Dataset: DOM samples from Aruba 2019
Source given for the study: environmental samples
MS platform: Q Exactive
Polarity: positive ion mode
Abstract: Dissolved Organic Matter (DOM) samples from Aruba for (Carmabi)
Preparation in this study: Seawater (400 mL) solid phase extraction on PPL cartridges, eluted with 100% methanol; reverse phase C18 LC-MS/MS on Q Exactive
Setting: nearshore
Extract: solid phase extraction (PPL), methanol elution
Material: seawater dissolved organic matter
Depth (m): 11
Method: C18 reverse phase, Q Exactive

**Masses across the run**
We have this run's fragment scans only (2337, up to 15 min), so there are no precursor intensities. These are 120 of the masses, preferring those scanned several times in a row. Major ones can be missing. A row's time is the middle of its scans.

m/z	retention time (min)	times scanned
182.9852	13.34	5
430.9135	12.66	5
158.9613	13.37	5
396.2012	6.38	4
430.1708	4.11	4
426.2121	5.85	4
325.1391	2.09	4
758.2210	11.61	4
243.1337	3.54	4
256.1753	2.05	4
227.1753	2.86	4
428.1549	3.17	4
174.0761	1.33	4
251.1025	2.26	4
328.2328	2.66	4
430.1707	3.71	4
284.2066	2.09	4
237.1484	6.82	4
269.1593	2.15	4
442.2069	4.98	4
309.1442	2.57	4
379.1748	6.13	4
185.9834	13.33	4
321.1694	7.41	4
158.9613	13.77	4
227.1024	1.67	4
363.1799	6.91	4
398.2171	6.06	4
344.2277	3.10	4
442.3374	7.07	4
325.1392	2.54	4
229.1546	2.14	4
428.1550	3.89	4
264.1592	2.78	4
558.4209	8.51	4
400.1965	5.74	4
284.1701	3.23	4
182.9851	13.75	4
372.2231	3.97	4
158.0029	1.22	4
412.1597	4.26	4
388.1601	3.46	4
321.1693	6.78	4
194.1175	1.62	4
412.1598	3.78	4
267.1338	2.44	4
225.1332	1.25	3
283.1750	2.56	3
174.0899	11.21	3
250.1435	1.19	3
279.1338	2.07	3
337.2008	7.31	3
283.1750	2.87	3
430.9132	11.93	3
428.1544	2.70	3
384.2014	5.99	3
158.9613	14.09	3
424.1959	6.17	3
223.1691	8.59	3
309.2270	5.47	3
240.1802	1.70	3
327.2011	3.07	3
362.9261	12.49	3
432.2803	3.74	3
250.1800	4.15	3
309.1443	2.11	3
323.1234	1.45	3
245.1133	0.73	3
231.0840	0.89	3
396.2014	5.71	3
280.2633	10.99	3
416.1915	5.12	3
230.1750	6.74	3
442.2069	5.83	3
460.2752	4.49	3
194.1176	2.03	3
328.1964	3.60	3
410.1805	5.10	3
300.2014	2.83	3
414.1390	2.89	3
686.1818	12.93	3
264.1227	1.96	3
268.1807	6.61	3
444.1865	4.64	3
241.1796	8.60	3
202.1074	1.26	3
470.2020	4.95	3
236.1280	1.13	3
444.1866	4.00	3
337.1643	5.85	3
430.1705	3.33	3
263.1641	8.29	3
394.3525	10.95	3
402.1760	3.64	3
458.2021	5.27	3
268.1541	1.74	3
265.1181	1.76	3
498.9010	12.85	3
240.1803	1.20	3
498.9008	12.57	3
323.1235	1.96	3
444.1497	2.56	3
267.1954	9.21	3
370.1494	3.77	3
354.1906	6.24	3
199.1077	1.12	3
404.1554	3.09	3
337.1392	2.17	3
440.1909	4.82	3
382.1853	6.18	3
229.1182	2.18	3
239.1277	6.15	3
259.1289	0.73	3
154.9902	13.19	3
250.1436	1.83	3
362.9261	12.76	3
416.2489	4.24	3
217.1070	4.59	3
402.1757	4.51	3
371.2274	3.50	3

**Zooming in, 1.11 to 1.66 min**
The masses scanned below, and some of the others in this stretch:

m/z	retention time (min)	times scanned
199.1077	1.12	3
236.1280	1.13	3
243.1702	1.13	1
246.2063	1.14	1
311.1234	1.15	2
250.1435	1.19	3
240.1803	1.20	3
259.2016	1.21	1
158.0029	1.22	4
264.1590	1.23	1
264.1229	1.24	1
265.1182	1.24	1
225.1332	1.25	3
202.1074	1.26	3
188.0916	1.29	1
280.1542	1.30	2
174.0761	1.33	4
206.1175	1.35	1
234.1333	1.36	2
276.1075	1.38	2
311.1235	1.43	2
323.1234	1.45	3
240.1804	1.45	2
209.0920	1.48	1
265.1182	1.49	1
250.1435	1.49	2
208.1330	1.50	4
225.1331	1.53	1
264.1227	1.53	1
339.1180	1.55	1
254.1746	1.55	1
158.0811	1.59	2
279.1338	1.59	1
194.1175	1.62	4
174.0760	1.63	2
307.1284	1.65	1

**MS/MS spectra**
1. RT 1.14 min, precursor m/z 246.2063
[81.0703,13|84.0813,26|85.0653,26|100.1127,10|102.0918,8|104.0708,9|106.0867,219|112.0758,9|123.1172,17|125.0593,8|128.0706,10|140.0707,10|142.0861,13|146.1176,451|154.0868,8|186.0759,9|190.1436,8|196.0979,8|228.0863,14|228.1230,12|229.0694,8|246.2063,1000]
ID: Fragments: 146.1176 C7H16NO2+, 106.0867 C4H12NO2+, 85.0653 C5H9O+, 84.0813 C5H10N+. Likely formula C13H27NO3 ([M+H]+, ion C13H28NO3+). Confidence 0.96.
Candidates for C13H27NO3 [M+H]+, with the chance of each:
CC1(C)CC(O)CC(C)(C)N1CCOCCO (in silico), p=17%
CC(C)(O)CON1C(C)(C)CC(O)CC1(C)C, p=9%
something else, p=74%

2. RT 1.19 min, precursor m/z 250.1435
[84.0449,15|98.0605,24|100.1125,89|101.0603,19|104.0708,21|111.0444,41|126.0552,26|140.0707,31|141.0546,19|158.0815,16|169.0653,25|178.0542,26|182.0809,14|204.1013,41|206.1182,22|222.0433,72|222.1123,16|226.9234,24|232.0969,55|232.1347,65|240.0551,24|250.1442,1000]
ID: Peaks explained: 204.1013 C12H14NO2+, 140.0707 C7H10NO2+, 111.0444 C6H7O2+, 100.1125 C6H14N+. The ion is C14H20NO3+. Confidence 1.00.

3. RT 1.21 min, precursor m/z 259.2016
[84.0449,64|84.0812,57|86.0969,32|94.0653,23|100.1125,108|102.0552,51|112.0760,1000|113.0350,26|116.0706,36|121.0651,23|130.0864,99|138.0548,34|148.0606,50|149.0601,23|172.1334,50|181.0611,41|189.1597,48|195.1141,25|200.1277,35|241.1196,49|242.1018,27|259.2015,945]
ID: Fragments: 112.0760 C6H10NO+, 100.1125 C6H14N+. The ion is C13H27N2O3+. Confidence 0.98.

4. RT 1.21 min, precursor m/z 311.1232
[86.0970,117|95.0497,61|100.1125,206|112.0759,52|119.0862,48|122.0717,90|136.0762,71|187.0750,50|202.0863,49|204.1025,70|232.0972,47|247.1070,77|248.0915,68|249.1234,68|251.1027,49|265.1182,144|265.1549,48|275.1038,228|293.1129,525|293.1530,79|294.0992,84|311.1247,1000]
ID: The ion is C14H19N2O6+. Confidence 1.00.

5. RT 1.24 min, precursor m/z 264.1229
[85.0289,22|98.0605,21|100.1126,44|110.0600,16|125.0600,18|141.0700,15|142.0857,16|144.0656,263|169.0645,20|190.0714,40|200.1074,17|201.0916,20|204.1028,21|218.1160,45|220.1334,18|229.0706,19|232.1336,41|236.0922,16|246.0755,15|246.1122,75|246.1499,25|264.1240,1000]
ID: Assigned ions: 246.1122 C14H16NO3+, 144.0656 C6H10NO3+, 100.1126 C6H14N+, 85.0289 C4H5O2+. The ion is C14H18NO4+. Confidence 1.00.

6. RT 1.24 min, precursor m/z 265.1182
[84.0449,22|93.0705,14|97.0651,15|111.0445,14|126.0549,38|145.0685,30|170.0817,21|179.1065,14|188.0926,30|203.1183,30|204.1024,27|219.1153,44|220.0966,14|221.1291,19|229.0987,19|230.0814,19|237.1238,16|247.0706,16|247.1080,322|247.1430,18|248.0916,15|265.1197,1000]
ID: Fragments: 247.1080 C13H15N2O3+, 126.0549 C6H8NO2+. The ion is C13H17N2O4+. Confidence 1.00.

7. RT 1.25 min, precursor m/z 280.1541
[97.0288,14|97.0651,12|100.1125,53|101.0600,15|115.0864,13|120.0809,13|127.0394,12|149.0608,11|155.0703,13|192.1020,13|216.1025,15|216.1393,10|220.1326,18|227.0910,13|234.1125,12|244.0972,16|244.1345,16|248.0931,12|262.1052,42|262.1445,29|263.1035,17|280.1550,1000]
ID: Fragment formulas: 262.1445 C15H20NO3+, 100.1125 C6H14N+. The ion is C15H22NO4+. Confidence 0.98.

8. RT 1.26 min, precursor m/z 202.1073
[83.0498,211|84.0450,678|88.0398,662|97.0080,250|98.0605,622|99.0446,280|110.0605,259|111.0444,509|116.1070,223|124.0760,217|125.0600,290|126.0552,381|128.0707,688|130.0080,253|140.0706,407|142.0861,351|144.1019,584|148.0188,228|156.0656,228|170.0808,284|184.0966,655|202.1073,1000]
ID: Fragments: 184.0966 C9H14NO3+, 128.0707 C6H10NO2+, 88.0398 C3H6NO2+, 84.0450 C4H6NO+. The ion is C9H16NO4+. Confidence 1.00.

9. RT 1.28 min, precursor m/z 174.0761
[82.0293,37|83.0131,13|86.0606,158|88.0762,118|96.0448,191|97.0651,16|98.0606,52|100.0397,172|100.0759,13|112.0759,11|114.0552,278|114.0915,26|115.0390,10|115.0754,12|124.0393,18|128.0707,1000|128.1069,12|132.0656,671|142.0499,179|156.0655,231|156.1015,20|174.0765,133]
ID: Fragment formulas: 132.0656 C5H10NO3+, 128.0707 C6H10NO2+, 114.0552 C5H8NO2+. Likely formula C7H11NO4 ([M+H]+, ion C7H12NO4+). Confidence 1.00.

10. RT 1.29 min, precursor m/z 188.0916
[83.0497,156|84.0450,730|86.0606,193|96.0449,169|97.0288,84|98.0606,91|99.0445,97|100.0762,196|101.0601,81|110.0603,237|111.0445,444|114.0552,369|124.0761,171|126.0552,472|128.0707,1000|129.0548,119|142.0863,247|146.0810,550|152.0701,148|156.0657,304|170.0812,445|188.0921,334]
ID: Fragments: 170.0812 C8H12NO3+, 146.0810 C6H12NO3+, 128.0707 C6H10NO2+, 126.0552 C6H8NO2+, 111.0445 C6H7O2+, 84.0450 C4H6NO+. The ion is C8H14NO4+. Confidence 1.00.

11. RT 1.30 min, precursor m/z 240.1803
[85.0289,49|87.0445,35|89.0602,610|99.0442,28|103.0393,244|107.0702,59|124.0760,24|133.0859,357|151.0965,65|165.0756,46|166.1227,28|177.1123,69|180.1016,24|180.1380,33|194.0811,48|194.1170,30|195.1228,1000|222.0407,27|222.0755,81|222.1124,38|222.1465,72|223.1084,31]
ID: Likely formula C10H22O5 ([M+NH4]+, ion C10H26NO5+). Confidence 0.92. Class: Organooxygen compounds.
Candidates for C10H22O5 [M+NH4]+, with the chance of each:
3,6,9,12-Tetraoxatetradecan-1-ol, CCOCCOCCOCCOCCO, p=43%
something else, p=57%

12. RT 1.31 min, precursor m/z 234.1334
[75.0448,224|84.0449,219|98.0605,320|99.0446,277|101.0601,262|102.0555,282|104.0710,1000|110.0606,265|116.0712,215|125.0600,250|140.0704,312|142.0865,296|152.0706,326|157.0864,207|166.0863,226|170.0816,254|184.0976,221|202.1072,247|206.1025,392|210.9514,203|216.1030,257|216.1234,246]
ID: Peaks explained: 206.1025 C8H16NO5+, 104.0710 C4H10NO2+. Likely formula C10H19NO5 ([M+H]+, ion C10H20NO5+). Confidence 0.84.

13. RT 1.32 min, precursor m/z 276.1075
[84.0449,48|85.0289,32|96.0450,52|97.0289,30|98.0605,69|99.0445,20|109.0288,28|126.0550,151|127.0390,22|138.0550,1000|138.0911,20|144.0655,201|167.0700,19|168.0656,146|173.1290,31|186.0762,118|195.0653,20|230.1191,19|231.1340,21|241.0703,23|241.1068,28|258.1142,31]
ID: Assigned ions: 168.0656 C8H10NO3+, 144.0655 C6H10NO3+, 138.0550 C7H8NO2+, 126.0550 C6H8NO2+. The ion is C11H18NO7+. Confidence 1.00. Class: Organooxygen compounds.

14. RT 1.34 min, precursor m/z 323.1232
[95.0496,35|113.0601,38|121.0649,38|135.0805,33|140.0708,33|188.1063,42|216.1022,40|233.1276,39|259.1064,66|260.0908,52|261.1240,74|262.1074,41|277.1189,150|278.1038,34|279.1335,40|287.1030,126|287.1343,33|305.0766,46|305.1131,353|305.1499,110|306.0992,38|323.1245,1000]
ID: The ion is C15H19N2O6+. Confidence 0.99.

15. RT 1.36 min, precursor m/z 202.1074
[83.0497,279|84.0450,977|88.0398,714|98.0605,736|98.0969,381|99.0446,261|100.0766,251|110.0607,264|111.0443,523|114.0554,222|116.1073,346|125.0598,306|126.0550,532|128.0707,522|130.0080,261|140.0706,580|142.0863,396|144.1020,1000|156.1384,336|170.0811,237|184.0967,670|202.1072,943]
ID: Peaks explained: 184.0967 C9H14NO3+, 144.1020 C7H14NO2+, 140.0706 C7H10NO2+, 98.0605 C5H8NO+, 88.0398 C3H6NO2+, 84.0450 C4H6NO+. The ion is C9H16NO4+. Confidence 0.99.

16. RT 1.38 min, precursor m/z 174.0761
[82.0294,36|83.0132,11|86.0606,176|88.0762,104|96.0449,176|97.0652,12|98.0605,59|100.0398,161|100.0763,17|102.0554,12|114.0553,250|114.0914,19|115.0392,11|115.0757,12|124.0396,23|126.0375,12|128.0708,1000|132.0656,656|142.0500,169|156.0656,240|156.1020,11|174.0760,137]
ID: Fragment formulas: 156.0656 C7H10NO3+, 132.0656 C5H10NO3+, 128.0708 C6H10NO2+, 114.0553 C5H8NO2+. Likely formula C7H11NO4 ([M+H]+, ion C7H12NO4+). Confidence 1.00. Class: Carboxylic acids and derivatives.

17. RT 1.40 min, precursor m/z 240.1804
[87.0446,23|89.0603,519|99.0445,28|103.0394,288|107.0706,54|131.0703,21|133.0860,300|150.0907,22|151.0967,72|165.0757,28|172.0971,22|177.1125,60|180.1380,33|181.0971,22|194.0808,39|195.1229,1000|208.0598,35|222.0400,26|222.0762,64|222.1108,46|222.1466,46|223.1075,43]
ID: Assigned ions: 195.1229 C8H19O5+, 103.0394 C4H7O3+, 89.0603 C4H9O2+. Likely formula C10H22O5 ([M+NH4]+, ion C10H26NO5+). Confidence 0.92.
Candidates for C10H22O5 [M+NH4]+, with the chance of each:
3,6,9,12-Tetraoxatetradecan-1-ol, CCOCCOCCOCCOCCO, p=43%
something else, p=57%

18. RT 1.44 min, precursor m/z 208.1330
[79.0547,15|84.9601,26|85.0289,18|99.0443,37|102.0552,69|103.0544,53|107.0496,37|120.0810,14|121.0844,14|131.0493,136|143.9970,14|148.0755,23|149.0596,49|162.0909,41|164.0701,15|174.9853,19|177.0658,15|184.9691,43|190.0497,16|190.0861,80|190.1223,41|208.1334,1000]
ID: Assigned ions: 190.1223 C12H16NO+, 162.0909 C10H12NO+, 149.0596 C9H9O2+, 131.0493 C9H7O+, 103.0544 C8H7+, 102.0552 C4H8NO2+. The ion is C12H18NO2+. Confidence 1.00.

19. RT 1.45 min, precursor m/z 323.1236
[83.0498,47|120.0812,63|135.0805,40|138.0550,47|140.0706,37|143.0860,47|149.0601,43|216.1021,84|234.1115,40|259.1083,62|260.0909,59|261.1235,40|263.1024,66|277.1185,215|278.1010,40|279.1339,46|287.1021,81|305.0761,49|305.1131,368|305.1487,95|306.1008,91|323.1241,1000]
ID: Assigned ions: 305.1131 C15H17N2O5+, 287.1021 C15H15N2O4+, 277.1185 C14H17N2O4+, 216.1021 C13H14NO2+. The ion is C15H19N2O6+. Confidence 0.99.

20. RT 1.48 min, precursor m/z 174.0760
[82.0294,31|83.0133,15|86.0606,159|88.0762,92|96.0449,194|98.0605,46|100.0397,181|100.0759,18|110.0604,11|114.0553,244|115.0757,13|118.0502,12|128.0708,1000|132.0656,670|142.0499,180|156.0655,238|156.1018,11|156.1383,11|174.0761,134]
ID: Assigned product ions: 132.0656 C5H10NO3+, 128.0708 C6H10NO2+. Likely formula C7H11NO4 ([M+H]+, ion C7H12NO4+). Confidence 1.00. Class: Carboxylic acids and derivatives.

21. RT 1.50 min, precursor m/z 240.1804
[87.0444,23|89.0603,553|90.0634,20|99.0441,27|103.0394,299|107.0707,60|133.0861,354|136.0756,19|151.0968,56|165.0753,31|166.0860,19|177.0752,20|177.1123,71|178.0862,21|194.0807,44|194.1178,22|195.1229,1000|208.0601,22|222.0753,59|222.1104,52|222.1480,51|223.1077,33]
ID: Assigned product ions: 195.1229 C8H19O5+, 89.0603 C4H9O2+. Likely formula C10H22O5 ([M+NH4]+, ion C10H26NO5+). Confidence 0.92. Class: Organooxygen compounds.
Candidates for C10H22O5 [M+NH4]+, with the chance of each:
3,6,9,12-Tetraoxatetradecan-1-ol, CCOCCOCCOCCOCCO, p=43%
something else, p=57%

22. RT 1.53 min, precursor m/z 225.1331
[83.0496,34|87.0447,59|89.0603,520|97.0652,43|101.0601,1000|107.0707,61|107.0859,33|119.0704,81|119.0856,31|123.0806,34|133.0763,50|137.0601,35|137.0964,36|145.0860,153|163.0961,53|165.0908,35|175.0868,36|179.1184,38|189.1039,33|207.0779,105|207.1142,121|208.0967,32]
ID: Assigned ions: 101.0601 C5H9O2+, 89.0603 C4H9O2+. Likely formula C9H20O6 ([M+H]+, ion C9H21O6+). Confidence 0.97.

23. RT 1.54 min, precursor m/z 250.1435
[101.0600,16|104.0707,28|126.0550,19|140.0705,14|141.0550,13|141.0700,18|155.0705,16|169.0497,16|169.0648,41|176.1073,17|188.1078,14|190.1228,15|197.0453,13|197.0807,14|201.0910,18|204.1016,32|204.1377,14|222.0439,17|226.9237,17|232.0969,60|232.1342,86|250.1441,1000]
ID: Fragments: 232.1342 C14H18NO2+, 204.1016 C12H14NO2+, 169.0648 C12H9O+, 141.0700 C11H9+, 126.0550 C6H8NO2+, 104.0707 C4H10NO2+. The ion is C14H20NO3+. Confidence 0.97.

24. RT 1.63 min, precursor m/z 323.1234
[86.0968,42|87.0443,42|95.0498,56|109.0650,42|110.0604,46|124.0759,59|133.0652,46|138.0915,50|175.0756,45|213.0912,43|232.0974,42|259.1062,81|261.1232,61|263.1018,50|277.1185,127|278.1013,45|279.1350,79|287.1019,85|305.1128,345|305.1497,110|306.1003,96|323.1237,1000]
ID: Fragment formulas: 305.1128 C15H17N2O5+, 279.1350 C14H19N2O4+, 277.1185 C14H17N2O4+, 261.1232 C14H17N2O3+. The ion is C15H19N2O6+. Confidence 0.99.

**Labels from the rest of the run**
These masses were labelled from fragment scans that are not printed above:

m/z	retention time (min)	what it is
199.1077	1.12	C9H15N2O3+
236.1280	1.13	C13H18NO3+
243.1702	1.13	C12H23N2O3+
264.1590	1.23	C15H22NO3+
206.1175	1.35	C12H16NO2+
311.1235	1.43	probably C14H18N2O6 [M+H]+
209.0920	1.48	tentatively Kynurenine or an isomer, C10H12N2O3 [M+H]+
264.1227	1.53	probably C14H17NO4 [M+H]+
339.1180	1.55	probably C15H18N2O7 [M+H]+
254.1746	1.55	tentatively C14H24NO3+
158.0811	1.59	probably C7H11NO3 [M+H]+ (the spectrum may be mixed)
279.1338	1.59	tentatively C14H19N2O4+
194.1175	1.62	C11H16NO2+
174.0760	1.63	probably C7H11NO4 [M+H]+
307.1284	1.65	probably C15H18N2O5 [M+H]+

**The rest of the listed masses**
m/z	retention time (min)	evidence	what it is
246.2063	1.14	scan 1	probably C13H27NO3 [M+H]+
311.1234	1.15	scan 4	C14H19N2O6+
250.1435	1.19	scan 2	C14H20NO3+
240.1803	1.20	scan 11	probably C10H22O5 [M+NH4]+
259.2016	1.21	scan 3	C13H27N2O3+
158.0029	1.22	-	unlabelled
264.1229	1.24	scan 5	C14H18NO4+
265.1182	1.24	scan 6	C13H17N2O4+
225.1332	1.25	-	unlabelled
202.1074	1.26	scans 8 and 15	C9H16NO4+
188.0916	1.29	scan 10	C8H14NO4+
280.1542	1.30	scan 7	C15H22NO4+
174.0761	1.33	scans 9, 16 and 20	probably C7H11NO4 [M+H]+
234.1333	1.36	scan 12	probably C10H19NO5 [M+H]+
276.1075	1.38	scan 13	C11H18NO7+
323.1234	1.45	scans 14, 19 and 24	C15H19N2O6+
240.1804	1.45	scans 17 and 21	probably C10H22O5 [M+NH4]+
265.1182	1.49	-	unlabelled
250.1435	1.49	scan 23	C14H20NO3+
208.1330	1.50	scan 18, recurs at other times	C12H18NO2+ (perhaps background, or a peak's tail)
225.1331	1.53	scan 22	probably C9H20O6 [M+H]+